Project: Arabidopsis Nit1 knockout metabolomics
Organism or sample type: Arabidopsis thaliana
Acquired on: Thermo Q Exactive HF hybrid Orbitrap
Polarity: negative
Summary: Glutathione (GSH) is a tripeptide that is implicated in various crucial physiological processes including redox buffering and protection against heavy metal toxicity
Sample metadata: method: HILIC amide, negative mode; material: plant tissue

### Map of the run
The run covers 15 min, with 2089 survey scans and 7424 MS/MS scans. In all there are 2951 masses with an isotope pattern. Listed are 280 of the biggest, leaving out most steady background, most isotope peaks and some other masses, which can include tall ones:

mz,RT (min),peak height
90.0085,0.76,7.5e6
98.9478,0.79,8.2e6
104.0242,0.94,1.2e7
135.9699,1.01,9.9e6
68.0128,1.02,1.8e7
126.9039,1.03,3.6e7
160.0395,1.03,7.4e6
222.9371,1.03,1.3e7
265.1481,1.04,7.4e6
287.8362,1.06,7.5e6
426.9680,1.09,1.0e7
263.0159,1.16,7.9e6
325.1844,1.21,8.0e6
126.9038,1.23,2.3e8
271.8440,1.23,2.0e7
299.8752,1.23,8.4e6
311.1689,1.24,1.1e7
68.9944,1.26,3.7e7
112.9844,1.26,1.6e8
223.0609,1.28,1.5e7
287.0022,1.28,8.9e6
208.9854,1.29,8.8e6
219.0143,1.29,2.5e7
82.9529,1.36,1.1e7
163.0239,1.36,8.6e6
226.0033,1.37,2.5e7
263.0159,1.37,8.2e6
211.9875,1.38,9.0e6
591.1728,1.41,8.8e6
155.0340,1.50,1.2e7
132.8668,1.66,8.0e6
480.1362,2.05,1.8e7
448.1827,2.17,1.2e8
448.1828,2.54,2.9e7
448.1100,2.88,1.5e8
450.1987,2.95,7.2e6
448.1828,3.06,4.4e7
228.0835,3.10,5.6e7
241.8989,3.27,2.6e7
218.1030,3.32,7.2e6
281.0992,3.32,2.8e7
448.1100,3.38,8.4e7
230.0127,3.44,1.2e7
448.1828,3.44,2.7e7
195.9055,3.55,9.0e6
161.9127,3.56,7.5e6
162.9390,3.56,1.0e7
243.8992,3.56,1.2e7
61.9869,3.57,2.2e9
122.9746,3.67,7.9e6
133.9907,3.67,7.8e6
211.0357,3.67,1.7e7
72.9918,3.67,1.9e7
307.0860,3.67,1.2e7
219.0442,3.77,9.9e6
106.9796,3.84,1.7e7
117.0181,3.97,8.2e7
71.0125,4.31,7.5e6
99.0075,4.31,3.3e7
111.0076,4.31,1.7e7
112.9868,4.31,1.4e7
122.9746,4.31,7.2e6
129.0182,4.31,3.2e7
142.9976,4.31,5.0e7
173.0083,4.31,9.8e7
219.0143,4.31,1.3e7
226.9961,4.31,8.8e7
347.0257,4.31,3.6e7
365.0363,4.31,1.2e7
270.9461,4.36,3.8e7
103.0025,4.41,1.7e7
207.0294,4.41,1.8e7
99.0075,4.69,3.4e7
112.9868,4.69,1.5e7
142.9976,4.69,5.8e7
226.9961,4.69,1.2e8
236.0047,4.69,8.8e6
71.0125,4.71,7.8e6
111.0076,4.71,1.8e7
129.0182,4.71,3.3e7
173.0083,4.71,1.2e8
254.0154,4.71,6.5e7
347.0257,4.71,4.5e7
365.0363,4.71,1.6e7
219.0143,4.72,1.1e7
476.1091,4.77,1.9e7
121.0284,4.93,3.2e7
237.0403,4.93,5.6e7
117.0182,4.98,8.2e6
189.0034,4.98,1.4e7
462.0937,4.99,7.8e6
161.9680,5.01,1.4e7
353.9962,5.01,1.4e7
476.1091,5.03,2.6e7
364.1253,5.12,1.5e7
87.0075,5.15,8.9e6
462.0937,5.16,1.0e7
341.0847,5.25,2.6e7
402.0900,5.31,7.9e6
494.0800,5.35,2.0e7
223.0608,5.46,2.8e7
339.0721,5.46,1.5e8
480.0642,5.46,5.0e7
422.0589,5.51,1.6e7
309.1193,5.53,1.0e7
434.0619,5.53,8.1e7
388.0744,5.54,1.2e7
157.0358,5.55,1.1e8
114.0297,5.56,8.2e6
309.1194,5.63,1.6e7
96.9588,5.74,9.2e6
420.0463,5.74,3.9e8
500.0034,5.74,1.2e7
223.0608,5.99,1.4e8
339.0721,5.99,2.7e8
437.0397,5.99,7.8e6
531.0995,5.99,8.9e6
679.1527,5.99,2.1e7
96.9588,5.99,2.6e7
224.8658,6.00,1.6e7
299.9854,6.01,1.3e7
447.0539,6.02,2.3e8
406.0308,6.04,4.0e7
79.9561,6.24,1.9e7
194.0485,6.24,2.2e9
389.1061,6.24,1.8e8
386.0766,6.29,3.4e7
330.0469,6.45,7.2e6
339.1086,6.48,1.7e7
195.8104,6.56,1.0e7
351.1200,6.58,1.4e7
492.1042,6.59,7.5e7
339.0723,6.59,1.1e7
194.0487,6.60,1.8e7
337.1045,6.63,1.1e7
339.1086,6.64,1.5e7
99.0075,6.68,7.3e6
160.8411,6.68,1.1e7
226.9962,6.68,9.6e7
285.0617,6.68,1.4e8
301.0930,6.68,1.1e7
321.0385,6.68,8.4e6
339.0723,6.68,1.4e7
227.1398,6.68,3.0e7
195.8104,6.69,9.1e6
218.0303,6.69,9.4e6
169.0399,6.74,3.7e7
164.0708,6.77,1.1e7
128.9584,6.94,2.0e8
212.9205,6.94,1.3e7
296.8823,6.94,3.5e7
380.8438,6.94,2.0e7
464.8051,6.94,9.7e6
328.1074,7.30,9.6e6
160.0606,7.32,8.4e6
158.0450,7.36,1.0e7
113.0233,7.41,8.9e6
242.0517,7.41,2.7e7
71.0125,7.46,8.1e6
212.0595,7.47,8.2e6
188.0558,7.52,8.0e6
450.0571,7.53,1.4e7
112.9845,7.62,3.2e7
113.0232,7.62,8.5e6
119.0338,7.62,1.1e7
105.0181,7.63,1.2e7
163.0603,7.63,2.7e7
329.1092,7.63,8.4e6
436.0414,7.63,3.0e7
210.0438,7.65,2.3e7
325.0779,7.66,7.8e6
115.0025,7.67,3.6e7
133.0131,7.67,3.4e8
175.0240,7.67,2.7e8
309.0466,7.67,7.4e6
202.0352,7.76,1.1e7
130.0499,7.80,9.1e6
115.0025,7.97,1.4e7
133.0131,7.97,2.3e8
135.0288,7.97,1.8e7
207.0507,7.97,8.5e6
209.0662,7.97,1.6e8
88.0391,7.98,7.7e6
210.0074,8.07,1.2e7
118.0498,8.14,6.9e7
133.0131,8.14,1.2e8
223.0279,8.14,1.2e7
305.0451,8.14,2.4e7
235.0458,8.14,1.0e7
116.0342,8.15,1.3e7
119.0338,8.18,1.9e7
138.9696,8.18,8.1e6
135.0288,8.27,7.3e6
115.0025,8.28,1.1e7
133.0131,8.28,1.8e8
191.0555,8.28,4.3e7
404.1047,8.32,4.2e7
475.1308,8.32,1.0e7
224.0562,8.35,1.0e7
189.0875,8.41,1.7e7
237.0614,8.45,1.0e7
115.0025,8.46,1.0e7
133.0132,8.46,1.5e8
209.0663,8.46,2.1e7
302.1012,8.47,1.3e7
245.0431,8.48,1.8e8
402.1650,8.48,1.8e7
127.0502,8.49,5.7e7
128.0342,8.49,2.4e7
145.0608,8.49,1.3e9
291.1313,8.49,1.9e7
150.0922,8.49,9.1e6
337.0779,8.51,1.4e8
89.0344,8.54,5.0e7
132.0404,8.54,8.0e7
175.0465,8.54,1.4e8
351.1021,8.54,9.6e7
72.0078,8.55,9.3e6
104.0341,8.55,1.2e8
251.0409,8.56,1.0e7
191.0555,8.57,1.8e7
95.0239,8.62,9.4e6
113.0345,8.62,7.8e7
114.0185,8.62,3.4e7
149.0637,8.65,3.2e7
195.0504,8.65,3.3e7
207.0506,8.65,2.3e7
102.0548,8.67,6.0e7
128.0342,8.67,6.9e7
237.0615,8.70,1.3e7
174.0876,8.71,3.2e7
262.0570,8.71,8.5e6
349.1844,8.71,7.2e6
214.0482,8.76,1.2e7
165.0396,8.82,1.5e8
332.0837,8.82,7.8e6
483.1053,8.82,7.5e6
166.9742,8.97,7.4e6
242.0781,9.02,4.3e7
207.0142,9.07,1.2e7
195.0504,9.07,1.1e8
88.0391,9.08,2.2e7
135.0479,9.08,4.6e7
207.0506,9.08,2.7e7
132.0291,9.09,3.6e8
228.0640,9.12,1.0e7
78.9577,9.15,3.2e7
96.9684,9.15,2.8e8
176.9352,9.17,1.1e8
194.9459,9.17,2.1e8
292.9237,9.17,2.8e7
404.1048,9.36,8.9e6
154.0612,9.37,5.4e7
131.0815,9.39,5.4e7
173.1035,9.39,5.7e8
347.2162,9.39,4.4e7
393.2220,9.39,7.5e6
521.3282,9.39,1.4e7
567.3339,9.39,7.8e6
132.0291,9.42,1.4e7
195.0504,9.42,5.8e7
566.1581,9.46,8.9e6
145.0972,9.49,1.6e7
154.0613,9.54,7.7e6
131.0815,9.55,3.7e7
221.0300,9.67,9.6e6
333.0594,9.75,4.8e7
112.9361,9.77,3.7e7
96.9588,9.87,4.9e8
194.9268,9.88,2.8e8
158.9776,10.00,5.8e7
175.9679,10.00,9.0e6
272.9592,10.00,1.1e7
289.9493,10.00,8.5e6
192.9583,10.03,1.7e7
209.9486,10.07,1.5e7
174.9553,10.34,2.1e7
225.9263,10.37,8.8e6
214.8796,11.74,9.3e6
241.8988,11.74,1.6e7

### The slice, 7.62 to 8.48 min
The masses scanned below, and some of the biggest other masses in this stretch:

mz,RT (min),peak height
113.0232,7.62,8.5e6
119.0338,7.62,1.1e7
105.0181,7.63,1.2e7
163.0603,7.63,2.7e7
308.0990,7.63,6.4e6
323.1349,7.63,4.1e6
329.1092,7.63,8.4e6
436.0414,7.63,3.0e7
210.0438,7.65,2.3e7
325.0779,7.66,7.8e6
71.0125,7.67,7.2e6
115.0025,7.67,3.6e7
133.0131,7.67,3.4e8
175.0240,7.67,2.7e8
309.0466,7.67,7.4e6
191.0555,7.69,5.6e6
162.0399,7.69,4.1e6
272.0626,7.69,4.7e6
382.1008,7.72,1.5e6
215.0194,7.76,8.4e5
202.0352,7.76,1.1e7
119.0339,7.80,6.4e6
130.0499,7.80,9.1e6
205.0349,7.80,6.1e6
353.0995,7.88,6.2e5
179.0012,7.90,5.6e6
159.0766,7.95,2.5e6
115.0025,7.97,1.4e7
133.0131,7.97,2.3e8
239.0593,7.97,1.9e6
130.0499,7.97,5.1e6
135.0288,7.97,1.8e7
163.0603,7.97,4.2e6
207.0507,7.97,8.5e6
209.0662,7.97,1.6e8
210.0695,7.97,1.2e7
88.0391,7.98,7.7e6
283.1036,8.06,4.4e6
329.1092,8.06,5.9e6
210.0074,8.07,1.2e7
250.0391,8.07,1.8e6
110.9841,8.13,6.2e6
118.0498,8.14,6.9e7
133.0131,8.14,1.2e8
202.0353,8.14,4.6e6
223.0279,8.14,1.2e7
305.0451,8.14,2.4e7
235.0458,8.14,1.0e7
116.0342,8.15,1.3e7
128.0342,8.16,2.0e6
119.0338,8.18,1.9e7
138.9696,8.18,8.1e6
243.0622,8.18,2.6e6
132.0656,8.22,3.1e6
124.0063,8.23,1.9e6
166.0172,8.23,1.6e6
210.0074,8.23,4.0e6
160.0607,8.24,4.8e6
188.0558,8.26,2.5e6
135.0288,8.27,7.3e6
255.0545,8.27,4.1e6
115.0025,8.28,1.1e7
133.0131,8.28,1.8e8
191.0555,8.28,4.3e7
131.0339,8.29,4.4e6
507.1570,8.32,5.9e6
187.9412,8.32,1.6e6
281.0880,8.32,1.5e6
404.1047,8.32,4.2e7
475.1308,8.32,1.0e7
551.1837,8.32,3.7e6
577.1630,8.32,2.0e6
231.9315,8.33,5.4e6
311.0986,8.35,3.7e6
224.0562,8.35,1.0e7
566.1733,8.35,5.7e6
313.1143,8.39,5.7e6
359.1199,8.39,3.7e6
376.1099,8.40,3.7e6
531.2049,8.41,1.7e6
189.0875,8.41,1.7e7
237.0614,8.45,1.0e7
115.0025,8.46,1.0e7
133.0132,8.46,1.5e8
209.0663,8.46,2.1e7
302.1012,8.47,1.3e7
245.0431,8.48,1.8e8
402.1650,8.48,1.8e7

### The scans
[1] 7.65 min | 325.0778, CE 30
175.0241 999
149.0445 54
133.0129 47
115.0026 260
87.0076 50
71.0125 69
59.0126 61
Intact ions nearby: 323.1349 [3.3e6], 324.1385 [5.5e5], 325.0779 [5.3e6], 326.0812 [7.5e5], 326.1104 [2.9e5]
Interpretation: Likely formula C11H18O11 ([M-H]-, ion C11H17O11-). Estimated probability 0.93.
Possible structures for C11H18O11 [M-H]- (probability):
O=CC(O)C(O)C(O)C(O)C(=O)OC(C=O)C(O)C(O)CO (0.13)
other (0.87)
Assigned peaks:
59.0126 C2H3O2-
71.0125 C3H3O2-
87.0076 C3H3O3-
115.0026 C4H3O4-
133.0129 C4H5O5-
149.0445 C5H9O5-
175.0241 C6H7O6-

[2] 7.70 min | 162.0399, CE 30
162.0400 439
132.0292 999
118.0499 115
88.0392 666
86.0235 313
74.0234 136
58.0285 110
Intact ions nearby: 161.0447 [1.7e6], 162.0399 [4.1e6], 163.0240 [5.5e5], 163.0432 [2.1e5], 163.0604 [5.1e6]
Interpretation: Likely formula C5H9NO5 ([M-H]-, ion C5H8NO5-). Estimated probability 0.99. Class: Carboxylic acids and derivatives.
Possible structures for C5H9NO5 [M-H]- (probability):
2-(2,3-dihydroxypropanoylamino)acetic acid, O=C(O)CNC(=O)C(O)CO (in silico) (0.20)
other (0.80)
Assigned peaks:
58.0285 C2H4NO-
74.0234 C2H4NO2- loss of C3H4O3
86.0235 C3H4NO2- loss of C2H4O3
88.0392 C3H6NO2- loss of C2H2O3
118.0499 C4H8NO3- loss of CO2
132.0292 C4H6NO4- loss of CH2O
162.0400 C5H8NO5- (precursor)

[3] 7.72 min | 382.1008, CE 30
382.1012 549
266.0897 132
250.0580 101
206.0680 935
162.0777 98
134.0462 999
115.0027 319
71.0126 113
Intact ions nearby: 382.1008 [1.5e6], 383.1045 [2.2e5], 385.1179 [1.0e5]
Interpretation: C14H17N5O8, seen as [M-H]-. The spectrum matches S-N6-succinyladenosine, n1(C2OC(CO)C(O)C2O)cnc2c(NC(CC(=O)O)C(=O)O)ncnc21 (MSI level 2). Stereochemistry is not determined. (Purine nucleosides).
Assigned peaks:
71.0126 C3H3O2-
115.0027 C4H3O4- (piece *C(CC(=O)O)C(=O)O)
134.0462 C5H4N5- deprotonated adenine
162.0777 C7H8N5-
206.0680 C10H10N2O3-•
250.0580 C11H10N2O5-•
266.0897 C12H14N2O5-•
382.1012 C14H16N5O8- (precursor)

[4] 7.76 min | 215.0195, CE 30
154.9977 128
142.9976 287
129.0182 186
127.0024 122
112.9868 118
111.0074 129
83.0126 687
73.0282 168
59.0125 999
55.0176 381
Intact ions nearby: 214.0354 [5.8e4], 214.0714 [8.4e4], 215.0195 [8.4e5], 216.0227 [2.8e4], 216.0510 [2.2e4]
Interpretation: Ion formula C8H7O7-; adduct and structure open. Estimated probability 0.98.
Assigned peaks:
55.0176 C3H3O-
59.0125 C2H3O2-
83.0126 C4H3O2-
111.0074 C5H3O3-
112.9868 C4HO4-
127.0024 C5H3O4- loss of C3H4O3
129.0182 C5H5O4- loss of C3H2O3
142.9976 C5H3O5- loss of C3H4O2

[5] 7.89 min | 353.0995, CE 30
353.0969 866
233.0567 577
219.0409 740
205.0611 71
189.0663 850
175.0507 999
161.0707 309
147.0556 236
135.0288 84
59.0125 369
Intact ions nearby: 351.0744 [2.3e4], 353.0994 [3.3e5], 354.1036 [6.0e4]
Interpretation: By mass alone: 59.0125 C2H3O2-.

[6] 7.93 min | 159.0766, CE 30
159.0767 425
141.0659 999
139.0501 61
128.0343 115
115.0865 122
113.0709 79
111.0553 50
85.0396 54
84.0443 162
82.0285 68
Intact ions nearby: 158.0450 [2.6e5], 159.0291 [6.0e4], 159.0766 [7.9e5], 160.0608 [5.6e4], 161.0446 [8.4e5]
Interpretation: Level 3: related to the [M-H]- ion of Theanine, CCNC(=O)CCC(N)C(=O)O, with -CH2 (-14.0157 Da). So [M-H]- of C6H12N2O3. Most simply one CH2 fewer (demethylated form or lower homolog), position undetermined.
Assigned peaks:
82.0285 C4H4NO- loss of C2H7NO2
84.0443 C4H6NO- loss of C2H5NO2
85.0396 C3H5N2O- loss of C3H6O2
111.0553 C5H7N2O- loss of CH4O2
113.0709 C5H9N2O- loss of CH2O2
115.0865 C5H11N2O- loss of CO2
128.0343 C5H6NO3- loss of CH5N
141.0659 C6H9N2O2- loss of H2O
159.0767 C6H11N2O3- (precursor)

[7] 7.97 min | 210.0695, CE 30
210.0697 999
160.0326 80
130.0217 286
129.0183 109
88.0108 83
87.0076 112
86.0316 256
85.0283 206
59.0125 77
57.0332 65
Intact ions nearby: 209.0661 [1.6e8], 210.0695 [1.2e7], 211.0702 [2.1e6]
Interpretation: Ion formula C7H13O7-; adduct and structure open. What was isolated is the M+1 isotope of that ion.

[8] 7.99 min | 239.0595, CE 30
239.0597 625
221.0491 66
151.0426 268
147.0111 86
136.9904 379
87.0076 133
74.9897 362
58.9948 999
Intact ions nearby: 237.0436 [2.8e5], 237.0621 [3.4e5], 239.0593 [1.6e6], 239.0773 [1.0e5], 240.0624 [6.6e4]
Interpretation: Losses from the precursor: C6H12O6 to 58.9948. Tentative formulas, best first: C8H15O6S-, score 0.88. Top candidate: [M-H]- of C8H16O6S. Assuming C8H15O6S-: fragments: 151.0426 C5H11O3S-, 147.0111 C5H7O3S-, 136.9904 C3H5O4S-, 87.0076 C3H3O3-, 74.9897 C2H3OS-, 58.9948 C2H3S-.

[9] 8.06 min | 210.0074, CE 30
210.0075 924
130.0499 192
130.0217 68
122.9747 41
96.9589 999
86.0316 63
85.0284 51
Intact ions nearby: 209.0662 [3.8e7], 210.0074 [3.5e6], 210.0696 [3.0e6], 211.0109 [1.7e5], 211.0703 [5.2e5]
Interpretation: Likely formula C5H9NO6S ([M-H]-, ion C5H8NO6S-). Estimated probability 0.72.
Assigned peaks:
85.0284 C4H5O2-
96.9589 HO4S-
122.9747 C2H3O4S- loss of C3H5NO2
130.0499 C5H8NO3- loss of SO3
210.0075 C5H8NO6S- (precursor)

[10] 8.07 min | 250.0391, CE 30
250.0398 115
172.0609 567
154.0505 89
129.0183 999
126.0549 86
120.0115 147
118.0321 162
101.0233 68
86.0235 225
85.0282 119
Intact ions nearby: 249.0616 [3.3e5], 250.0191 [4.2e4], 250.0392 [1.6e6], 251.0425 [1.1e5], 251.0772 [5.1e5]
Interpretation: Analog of gamma-Glutamylcysteine (NC(CCC(=O)NC(CS)C(=O)O)C(=O)O); mass difference +0.9840, +O -HN. That gives C8H13NO6S ([M-H]-). Suggests NH replaced by O (such as amide to acid). The formula is firmer than the structure.
Assigned peaks:
86.0235 C3H4NO2-
120.0115 C3H6NO2S-
129.0183 C5H5O4-
154.0505 C7H8NO3- loss of CH4O3S
172.0609 C7H10NO4- loss of CH2O2S

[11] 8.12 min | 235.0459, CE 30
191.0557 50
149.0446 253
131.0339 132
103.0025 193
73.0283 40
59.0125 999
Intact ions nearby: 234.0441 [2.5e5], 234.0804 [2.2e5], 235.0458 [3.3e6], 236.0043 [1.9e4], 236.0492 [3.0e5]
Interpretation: Likely formula C8H12O8 ([M-H]-, ion C8H11O8-). Estimated probability 0.90.
Assigned peaks:
59.0125 C2H3O2-
73.0283 C3H5O2-
103.0025 C3H3O4-
131.0339 C5H7O4-
149.0446 C5H9O5- loss of C3H2O3
191.0557 C7H11O6- loss of CO2

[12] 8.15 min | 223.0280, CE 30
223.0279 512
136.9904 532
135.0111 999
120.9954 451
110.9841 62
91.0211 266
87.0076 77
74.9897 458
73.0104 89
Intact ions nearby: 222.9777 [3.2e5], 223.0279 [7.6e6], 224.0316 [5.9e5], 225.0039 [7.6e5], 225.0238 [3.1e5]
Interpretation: Likely formula C7H12O6S ([M-H]-, ion C7H11O6S-). Estimated probability 1.00.
Possible structures for C7H12O6S [M-H]- (probability):
O=C(O)C(O)CCSCC(O)C(=O)O (in silico) (0.16)
CC(O)(CSCC(O)C(=O)O)C(=O)O (in silico) (0.03)
other (0.81)
Assigned peaks:
73.0104 C3H5S-
74.9897 C2H3OS-
87.0076 C3H3O3-
91.0211 C3H7OS-
120.9954 C3H5O3S-
135.0111 C4H7O3S- loss of C3H4O3
136.9904 C3H5O4S- loss of C4H6O2
223.0279 C7H11O6S- (precursor)

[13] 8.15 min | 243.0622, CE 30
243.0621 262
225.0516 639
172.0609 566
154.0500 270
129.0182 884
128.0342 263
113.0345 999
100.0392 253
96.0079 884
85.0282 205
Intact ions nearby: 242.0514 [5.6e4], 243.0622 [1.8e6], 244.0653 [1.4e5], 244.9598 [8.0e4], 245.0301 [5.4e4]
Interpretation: Likely formula C9H12N2O6 ([M-H]-, ion C9H11N2O6-). Estimated probability 1.00. Class: Carboxylic acids and derivatives.
Assigned peaks:
85.0282 C4H5O2-
96.0079 C4H2NO2-
100.0392 C4H6NO2-
113.0345 C4H5N2O2-
128.0342 C5H6NO3-
129.0182 C5H5O4-
154.0500 C7H8NO3- loss of C2H3NO3
172.0609 C7H10NO4- loss of C2HNO2
243.0621 C9H11N2O6- (precursor)

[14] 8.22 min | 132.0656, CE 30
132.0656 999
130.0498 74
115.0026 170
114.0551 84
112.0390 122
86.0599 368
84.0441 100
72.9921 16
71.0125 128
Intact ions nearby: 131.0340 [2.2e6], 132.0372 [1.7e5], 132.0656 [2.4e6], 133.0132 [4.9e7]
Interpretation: Ion formula C5H10NO3-; adduct and structure open. Estimated probability 1.00. Class: Carboxylic acids and derivatives.
Assigned peaks:
71.0125 C3H3O2- loss of C2H7NO
72.9921 C2HO3- loss of C3H9N
84.0441 C4H6NO- loss of CH4O2
86.0599 C4H8NO- loss of CH2O2
114.0551 C5H8NO2- loss of H2O
132.0656 C5H10NO3- (precursor)

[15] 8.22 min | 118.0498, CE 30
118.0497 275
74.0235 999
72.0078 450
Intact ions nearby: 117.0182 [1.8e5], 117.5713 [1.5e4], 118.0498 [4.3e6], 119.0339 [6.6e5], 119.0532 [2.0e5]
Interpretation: Likely formula C4H9NO3 ([M-H]-, ion C4H8NO3-). Estimated probability 0.91.
Possible structures for C4H9NO3 [M-H]- (probability):
threonine, CC(O)C(N)C(=O)O (0.25)
2,3-dihydroxybutanamide, CC(O)C(O)C(N)=O (0.16)
O-methylserine, COCC(N)C(=O)O (0.09)
other (0.50)
Assigned peaks:
72.0078 C2H2NO2- loss of C2H6O
74.0235 C2H4NO2- loss of C2H4O
118.0497 C4H8NO3- (precursor)

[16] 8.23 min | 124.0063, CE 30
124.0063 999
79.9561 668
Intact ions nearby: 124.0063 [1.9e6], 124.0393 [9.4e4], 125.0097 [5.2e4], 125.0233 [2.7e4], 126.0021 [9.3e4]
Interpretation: [M-H]- of C2H7NO3S: Taurine, NCCS(=O)(=O)O. Estimated probability 0.95. Class: Organic sulfonic acids and derivatives.
Possible structures for C2H7NO3S [M-H]- (probability):
Taurine, NCCS(=O)(=O)O (0.95)
other (0.05)

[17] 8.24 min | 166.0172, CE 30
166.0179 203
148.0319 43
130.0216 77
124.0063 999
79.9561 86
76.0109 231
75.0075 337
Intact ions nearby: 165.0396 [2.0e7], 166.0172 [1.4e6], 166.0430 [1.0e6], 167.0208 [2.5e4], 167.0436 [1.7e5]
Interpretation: [M-H]- of C4H9NO4S, probably N-Acetyltaurine, CC(=O)NCCS(=O)(=O)O. Estimated probability 0.78. Class: Organic sulfonic acids and derivatives.
Possible structures for C4H9NO4S [M-H]- (probability):
N-Acetyltaurine, CC(=O)NCCS(=O)(=O)O (0.78)
other (0.22)
Assigned peaks:
75.0075 C2H3O3- loss of C2H5NOS
124.0063 C2H6NO3S- taurine
166.0179 C4H8NO4S- (precursor)

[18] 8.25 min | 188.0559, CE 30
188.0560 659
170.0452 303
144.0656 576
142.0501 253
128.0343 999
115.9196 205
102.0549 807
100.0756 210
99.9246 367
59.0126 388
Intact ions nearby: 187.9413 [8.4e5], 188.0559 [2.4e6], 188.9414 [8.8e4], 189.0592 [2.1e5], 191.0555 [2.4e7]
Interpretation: Level 3: C7H11NO5 | [M-H]- | N-acetyl-dl-glutamic acid or isomer | CC(O)=NC(CCC(=O)O)C(=O)O. Compound class: Organic acids and derivatives / Carboxylic acids and derivatives.
Assigned peaks:
59.0126 C2H3O2-
100.0756 C5H10NO- loss of C2O4
102.0549 C4H8NO2- loss of C3H2O3
128.0343 C5H6NO3- loss of C2H4O2
144.0656 C6H10NO3- loss of CO2
170.0452 C7H8NO4- loss of H2O
188.0560 C7H10NO5- (precursor)

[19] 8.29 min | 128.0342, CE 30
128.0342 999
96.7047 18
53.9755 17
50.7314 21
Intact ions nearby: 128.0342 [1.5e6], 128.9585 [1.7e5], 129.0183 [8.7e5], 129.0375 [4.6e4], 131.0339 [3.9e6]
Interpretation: Ion formula C5H6NO3-; adduct and structure open. This scan alone may not settle the call.

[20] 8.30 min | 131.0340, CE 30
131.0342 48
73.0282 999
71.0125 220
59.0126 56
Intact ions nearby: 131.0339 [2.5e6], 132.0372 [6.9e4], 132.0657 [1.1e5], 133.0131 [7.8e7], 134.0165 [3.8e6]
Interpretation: Ion formula C5H7O4-; adduct and structure open. Estimated probability 0.98.
Assigned peaks:
59.0126 C2H3O2- loss of C3H4O2
71.0125 C3H3O2- loss of C2H4O2
73.0282 C3H5O2- loss of C2H2O2
131.0342 C5H7O4- (precursor)

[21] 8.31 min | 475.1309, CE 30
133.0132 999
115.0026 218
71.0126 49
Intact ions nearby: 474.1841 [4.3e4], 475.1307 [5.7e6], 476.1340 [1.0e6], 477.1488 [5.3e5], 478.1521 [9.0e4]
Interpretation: Ion formula probably C16H27O16-. Estimated probability 0.51.
Assigned peaks:
71.0126 C3H3O2-
115.0026 C4H3O4-
133.0132 C4H5O5-

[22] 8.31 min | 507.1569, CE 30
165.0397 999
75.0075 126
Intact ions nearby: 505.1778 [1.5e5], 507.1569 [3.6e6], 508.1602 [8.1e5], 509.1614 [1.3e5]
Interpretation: By mass alone: 75.0075 C2H3O3-. Tentative formulas, best first: C18H27N4O13-, score 0.18; C30H23N2O6-, score 0.08.

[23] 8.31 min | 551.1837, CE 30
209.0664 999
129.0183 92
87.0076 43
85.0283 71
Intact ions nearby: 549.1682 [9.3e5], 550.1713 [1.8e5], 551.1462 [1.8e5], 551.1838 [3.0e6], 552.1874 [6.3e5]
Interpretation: By mass alone: 85.0283 C4H5O2-. Tentative formulas, best first: C20H31N4O14-, score 0.18.

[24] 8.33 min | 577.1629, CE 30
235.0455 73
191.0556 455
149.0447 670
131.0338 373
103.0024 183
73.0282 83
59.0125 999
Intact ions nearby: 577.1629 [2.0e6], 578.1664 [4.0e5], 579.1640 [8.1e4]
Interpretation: Tentative formulas, best first: C20H33O19-, score 0.79; C19H34N2O16P-, score 0.09. Assuming C20H33O19-: fragment formulas: 235.0455 C8H11O8-, 191.0556 C7H11O6-, 149.0447 C5H9O5-, 131.0338 C5H7O4-, 103.0024 C3H3O4-, 73.0282 C3H5O2-, 59.0125 C2H3O2-.

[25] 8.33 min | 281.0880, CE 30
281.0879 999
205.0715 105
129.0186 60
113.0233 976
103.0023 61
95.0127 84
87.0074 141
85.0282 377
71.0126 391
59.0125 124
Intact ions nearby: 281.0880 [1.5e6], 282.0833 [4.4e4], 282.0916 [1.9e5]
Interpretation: Tentative formulas, best first: C10H17O9-, score 0.74; C11H13N4O5-, score 0.17. Top candidate: [M-H]- of C10H18O9. Assuming C10H17O9-: assigned ions: 129.0186 C5H5O4-, 113.0233 C5H5O3-, 103.0023 C3H3O4-, 95.0127 C5H3O2-, 87.0074 C3H3O3-, 85.0282 C4H5O2-, 71.0126 C3H3O2-, 59.0125 C2H3O2-. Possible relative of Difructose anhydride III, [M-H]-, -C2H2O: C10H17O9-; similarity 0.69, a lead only.

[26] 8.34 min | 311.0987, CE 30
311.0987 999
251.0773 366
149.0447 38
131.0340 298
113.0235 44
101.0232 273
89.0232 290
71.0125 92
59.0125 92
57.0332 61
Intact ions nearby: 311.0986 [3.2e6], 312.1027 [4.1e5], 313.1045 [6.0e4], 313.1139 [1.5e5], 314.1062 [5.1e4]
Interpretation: Losses from the precursor: C6H10O5 to 149.0447, C6H12O6 to 131.0340. By mass alone: 113.0235 C5H5O3-, 101.0232 C4H5O3-, 89.0232 C3H5O3-, 71.0125 C3H3O2-, 59.0125 C2H3O2-, 57.0332 C3H5O-. Tentative formulas, best first: C12H15N4O6-, score 0.45.

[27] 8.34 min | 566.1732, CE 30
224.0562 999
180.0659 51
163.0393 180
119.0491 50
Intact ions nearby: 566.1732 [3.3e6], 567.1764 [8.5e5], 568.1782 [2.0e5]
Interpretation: Not annotated.

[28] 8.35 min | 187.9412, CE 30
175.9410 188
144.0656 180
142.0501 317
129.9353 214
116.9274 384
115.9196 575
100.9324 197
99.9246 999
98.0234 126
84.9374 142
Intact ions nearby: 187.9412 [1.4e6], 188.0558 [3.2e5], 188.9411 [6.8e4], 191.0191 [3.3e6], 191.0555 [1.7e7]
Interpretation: Reads as inorganic or metal-containing ion. Estimated probability 0.80.

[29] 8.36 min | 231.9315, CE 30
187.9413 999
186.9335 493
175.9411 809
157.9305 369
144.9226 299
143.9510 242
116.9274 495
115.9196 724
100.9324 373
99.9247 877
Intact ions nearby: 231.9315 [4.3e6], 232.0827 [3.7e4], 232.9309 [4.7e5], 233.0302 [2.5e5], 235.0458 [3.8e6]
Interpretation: Reads as inorganic or metal-containing ion. Estimated probability 0.80.

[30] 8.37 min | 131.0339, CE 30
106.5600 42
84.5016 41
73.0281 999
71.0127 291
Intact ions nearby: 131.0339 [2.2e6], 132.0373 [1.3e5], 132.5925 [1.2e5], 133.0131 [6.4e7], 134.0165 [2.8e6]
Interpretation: Ion formula C5H7O4-; adduct and structure open. Estimated probability 0.98.
Assigned peaks:
71.0127 C3H3O2- loss of C2H4O2
73.0281 C3H5O2- loss of C2H2O2

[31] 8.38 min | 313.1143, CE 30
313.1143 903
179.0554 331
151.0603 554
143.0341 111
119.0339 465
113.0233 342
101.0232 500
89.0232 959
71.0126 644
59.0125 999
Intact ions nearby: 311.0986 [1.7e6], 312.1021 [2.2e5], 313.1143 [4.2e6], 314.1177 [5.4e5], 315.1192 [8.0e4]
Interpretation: Losses from the precursor: C6H10O5 to 151.0603. Tentative formulas, best first: C11H21O10-, score 0.86; C12H17N4O6-, score 0.10. Assuming C11H21O10-: assigned ions: 179.0554 C6H11O6-, 151.0603 C5H11O5-, 143.0341 C6H7O4-, 119.0339 C4H7O4-, 113.0233 C5H5O3-, 101.0232 C4H5O3-, 89.0232 C3H5O3-, 71.0126 C3H3O2-, 59.0125 C2H3O2-.

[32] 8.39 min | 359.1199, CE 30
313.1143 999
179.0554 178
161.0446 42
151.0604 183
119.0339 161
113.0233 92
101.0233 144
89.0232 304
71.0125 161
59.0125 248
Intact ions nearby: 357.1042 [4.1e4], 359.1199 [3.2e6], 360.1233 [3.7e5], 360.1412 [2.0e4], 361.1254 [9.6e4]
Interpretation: Ion formula C12H23O12-; adduct and structure open. Estimated probability 0.98.
Assigned peaks:
59.0125 C2H3O2-
71.0125 C3H3O2-
89.0232 C3H5O3-
101.0233 C4H5O3-
113.0233 C5H5O3-
119.0339 C4H7O4-
151.0604 C5H11O5-
161.0446 C6H9O5-
179.0554 C6H11O6-

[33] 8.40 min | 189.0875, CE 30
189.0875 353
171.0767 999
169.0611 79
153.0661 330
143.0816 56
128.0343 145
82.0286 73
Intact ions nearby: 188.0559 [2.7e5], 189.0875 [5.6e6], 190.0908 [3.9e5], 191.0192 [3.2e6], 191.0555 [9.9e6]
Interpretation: Ion formula C7H13N2O4-; adduct and structure open. Estimated probability 1.00. Class: Carboxylic acids and derivatives.
Assigned peaks:
82.0286 C4H4NO-
128.0343 C5H6NO3- loss of C2H7NO
143.0816 C6H11N2O2- loss of CH2O2
153.0661 C7H9N2O2- loss of 2 H2O
171.0767 C7H11N2O3- loss of H2O
189.0875 C7H13N2O4- (precursor)

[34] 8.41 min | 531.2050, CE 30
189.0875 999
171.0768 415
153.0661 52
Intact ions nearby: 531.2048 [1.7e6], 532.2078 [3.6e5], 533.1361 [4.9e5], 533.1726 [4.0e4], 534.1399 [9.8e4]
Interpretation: Tentative formulas, best first: C19H35N2O15-, score 0.46.

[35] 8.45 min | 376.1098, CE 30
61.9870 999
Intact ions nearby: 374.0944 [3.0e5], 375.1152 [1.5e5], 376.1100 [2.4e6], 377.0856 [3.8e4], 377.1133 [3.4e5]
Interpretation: Comes out with scan 32, and the two masses fit one molecule, C11H22O10, as [M+HCOO]- there and [M+NO3]- here. The ion is then C11H22NO13-.

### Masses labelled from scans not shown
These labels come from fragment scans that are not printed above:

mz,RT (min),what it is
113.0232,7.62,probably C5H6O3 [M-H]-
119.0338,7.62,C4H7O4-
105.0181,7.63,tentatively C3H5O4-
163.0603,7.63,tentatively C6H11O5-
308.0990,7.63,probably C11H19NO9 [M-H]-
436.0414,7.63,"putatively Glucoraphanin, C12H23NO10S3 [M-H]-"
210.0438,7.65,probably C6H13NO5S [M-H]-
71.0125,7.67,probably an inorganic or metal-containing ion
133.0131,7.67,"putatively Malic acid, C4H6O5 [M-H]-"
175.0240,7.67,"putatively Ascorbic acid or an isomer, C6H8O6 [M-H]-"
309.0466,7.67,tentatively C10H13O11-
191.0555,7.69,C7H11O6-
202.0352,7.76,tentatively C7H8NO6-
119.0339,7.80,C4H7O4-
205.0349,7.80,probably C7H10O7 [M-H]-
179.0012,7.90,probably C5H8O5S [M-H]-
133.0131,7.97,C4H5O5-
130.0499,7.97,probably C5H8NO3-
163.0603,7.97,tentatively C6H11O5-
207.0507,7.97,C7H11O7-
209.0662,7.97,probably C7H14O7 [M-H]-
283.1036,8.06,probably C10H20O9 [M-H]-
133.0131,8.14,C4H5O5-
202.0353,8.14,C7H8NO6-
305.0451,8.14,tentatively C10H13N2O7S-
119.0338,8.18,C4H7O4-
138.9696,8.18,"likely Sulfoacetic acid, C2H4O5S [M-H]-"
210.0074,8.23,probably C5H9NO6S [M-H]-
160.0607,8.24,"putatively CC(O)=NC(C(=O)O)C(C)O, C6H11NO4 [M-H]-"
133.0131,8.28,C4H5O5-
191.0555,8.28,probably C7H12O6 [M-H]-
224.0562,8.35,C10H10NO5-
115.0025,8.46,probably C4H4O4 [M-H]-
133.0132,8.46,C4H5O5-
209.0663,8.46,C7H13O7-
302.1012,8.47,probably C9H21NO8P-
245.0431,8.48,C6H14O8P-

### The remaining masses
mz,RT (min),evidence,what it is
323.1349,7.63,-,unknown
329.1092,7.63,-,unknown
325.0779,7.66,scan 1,probably C11H18O11 [M-H]-
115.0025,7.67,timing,probably [M-H-H2O]- of the molecule that gives 133.0131 (putatively Malic acid)
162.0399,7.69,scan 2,probably C5H9NO5 [M-H]-
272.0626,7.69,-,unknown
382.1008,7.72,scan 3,"putatively S-N6-succinyladenosine, C14H17N5O8 [M-H]-"
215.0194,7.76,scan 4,C8H7O7-
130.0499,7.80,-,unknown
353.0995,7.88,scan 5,unknown
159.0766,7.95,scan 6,probably C6H12N2O3 [M-H]-
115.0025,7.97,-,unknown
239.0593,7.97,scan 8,unknown
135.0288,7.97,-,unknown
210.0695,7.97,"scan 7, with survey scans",probably an isotope peak of 209.0662
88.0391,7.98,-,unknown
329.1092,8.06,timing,probably [M+HCOO]- of the molecule that gives 283.1036 (C10H20O9)
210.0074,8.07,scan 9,probably C5H9NO6S [M-H]-
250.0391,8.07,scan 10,probably C8H13NO6S [M-H]-
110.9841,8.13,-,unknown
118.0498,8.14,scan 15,probably C4H9NO3 [M-H]-
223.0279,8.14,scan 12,probably C7H12O6S [M-H]-
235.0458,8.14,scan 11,probably C8H12O8 [M-H]-
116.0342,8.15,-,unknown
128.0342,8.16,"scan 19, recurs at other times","probably C5H6NO3- (perhaps background, or a peak's tail)"
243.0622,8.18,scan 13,probably C9H12N2O6 [M-H]-
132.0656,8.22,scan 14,C5H10NO3-
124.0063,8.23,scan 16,"Taurine, C2H7NO3S [M-H]-"
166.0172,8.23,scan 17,"likely N-Acetyltaurine, C4H9NO4S [M-H]-"
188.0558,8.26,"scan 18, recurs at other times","tentatively N-acetyl-dl-glutamic acid or an isomer, C7H11NO5 [M-H]- (perhaps background, or a peak's tail)"
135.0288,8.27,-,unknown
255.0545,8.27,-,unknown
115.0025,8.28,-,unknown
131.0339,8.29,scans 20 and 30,C5H7O4-
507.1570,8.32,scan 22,unknown
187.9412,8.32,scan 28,probably an inorganic or metal-containing ion
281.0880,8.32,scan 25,unknown
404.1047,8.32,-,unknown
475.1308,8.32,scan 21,tentatively C16H27O16-
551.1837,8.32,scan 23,unknown
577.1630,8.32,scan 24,unknown
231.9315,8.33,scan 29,probably an inorganic or metal-containing ion
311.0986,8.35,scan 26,unknown
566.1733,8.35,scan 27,unknown
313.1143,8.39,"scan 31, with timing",probably [M-H]- of the molecule that gives 359.1199 (C11H22O10)
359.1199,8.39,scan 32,"C12H23O12-, which with 313.1143 and 376.1099 fits [M+HCOO]- of C11H22O10"
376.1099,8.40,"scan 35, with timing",probably [M+NO3]- of the molecule that gives 359.1199 (C11H22O10)
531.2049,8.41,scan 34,unknown
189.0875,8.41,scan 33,C7H13N2O4-
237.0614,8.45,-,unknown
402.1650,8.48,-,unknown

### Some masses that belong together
- At 7.67 min, 2 masses probably come from one molecule, putatively Malic acid (C4H6O5): 133.0131 [M-H]- and 115.0025 [M-H-H2O]-.
- At 8.06 min, 2 masses probably come from one molecule, C10H20O9: 283.1036 [M-H]- and 329.1092 [M+HCOO]-.
- At 8.39 min, 3 masses probably come from one molecule, C11H22O10: 359.1199 [M+HCOO]-, 313.1143 [M-H]- and 376.1099 [M+NO3]-.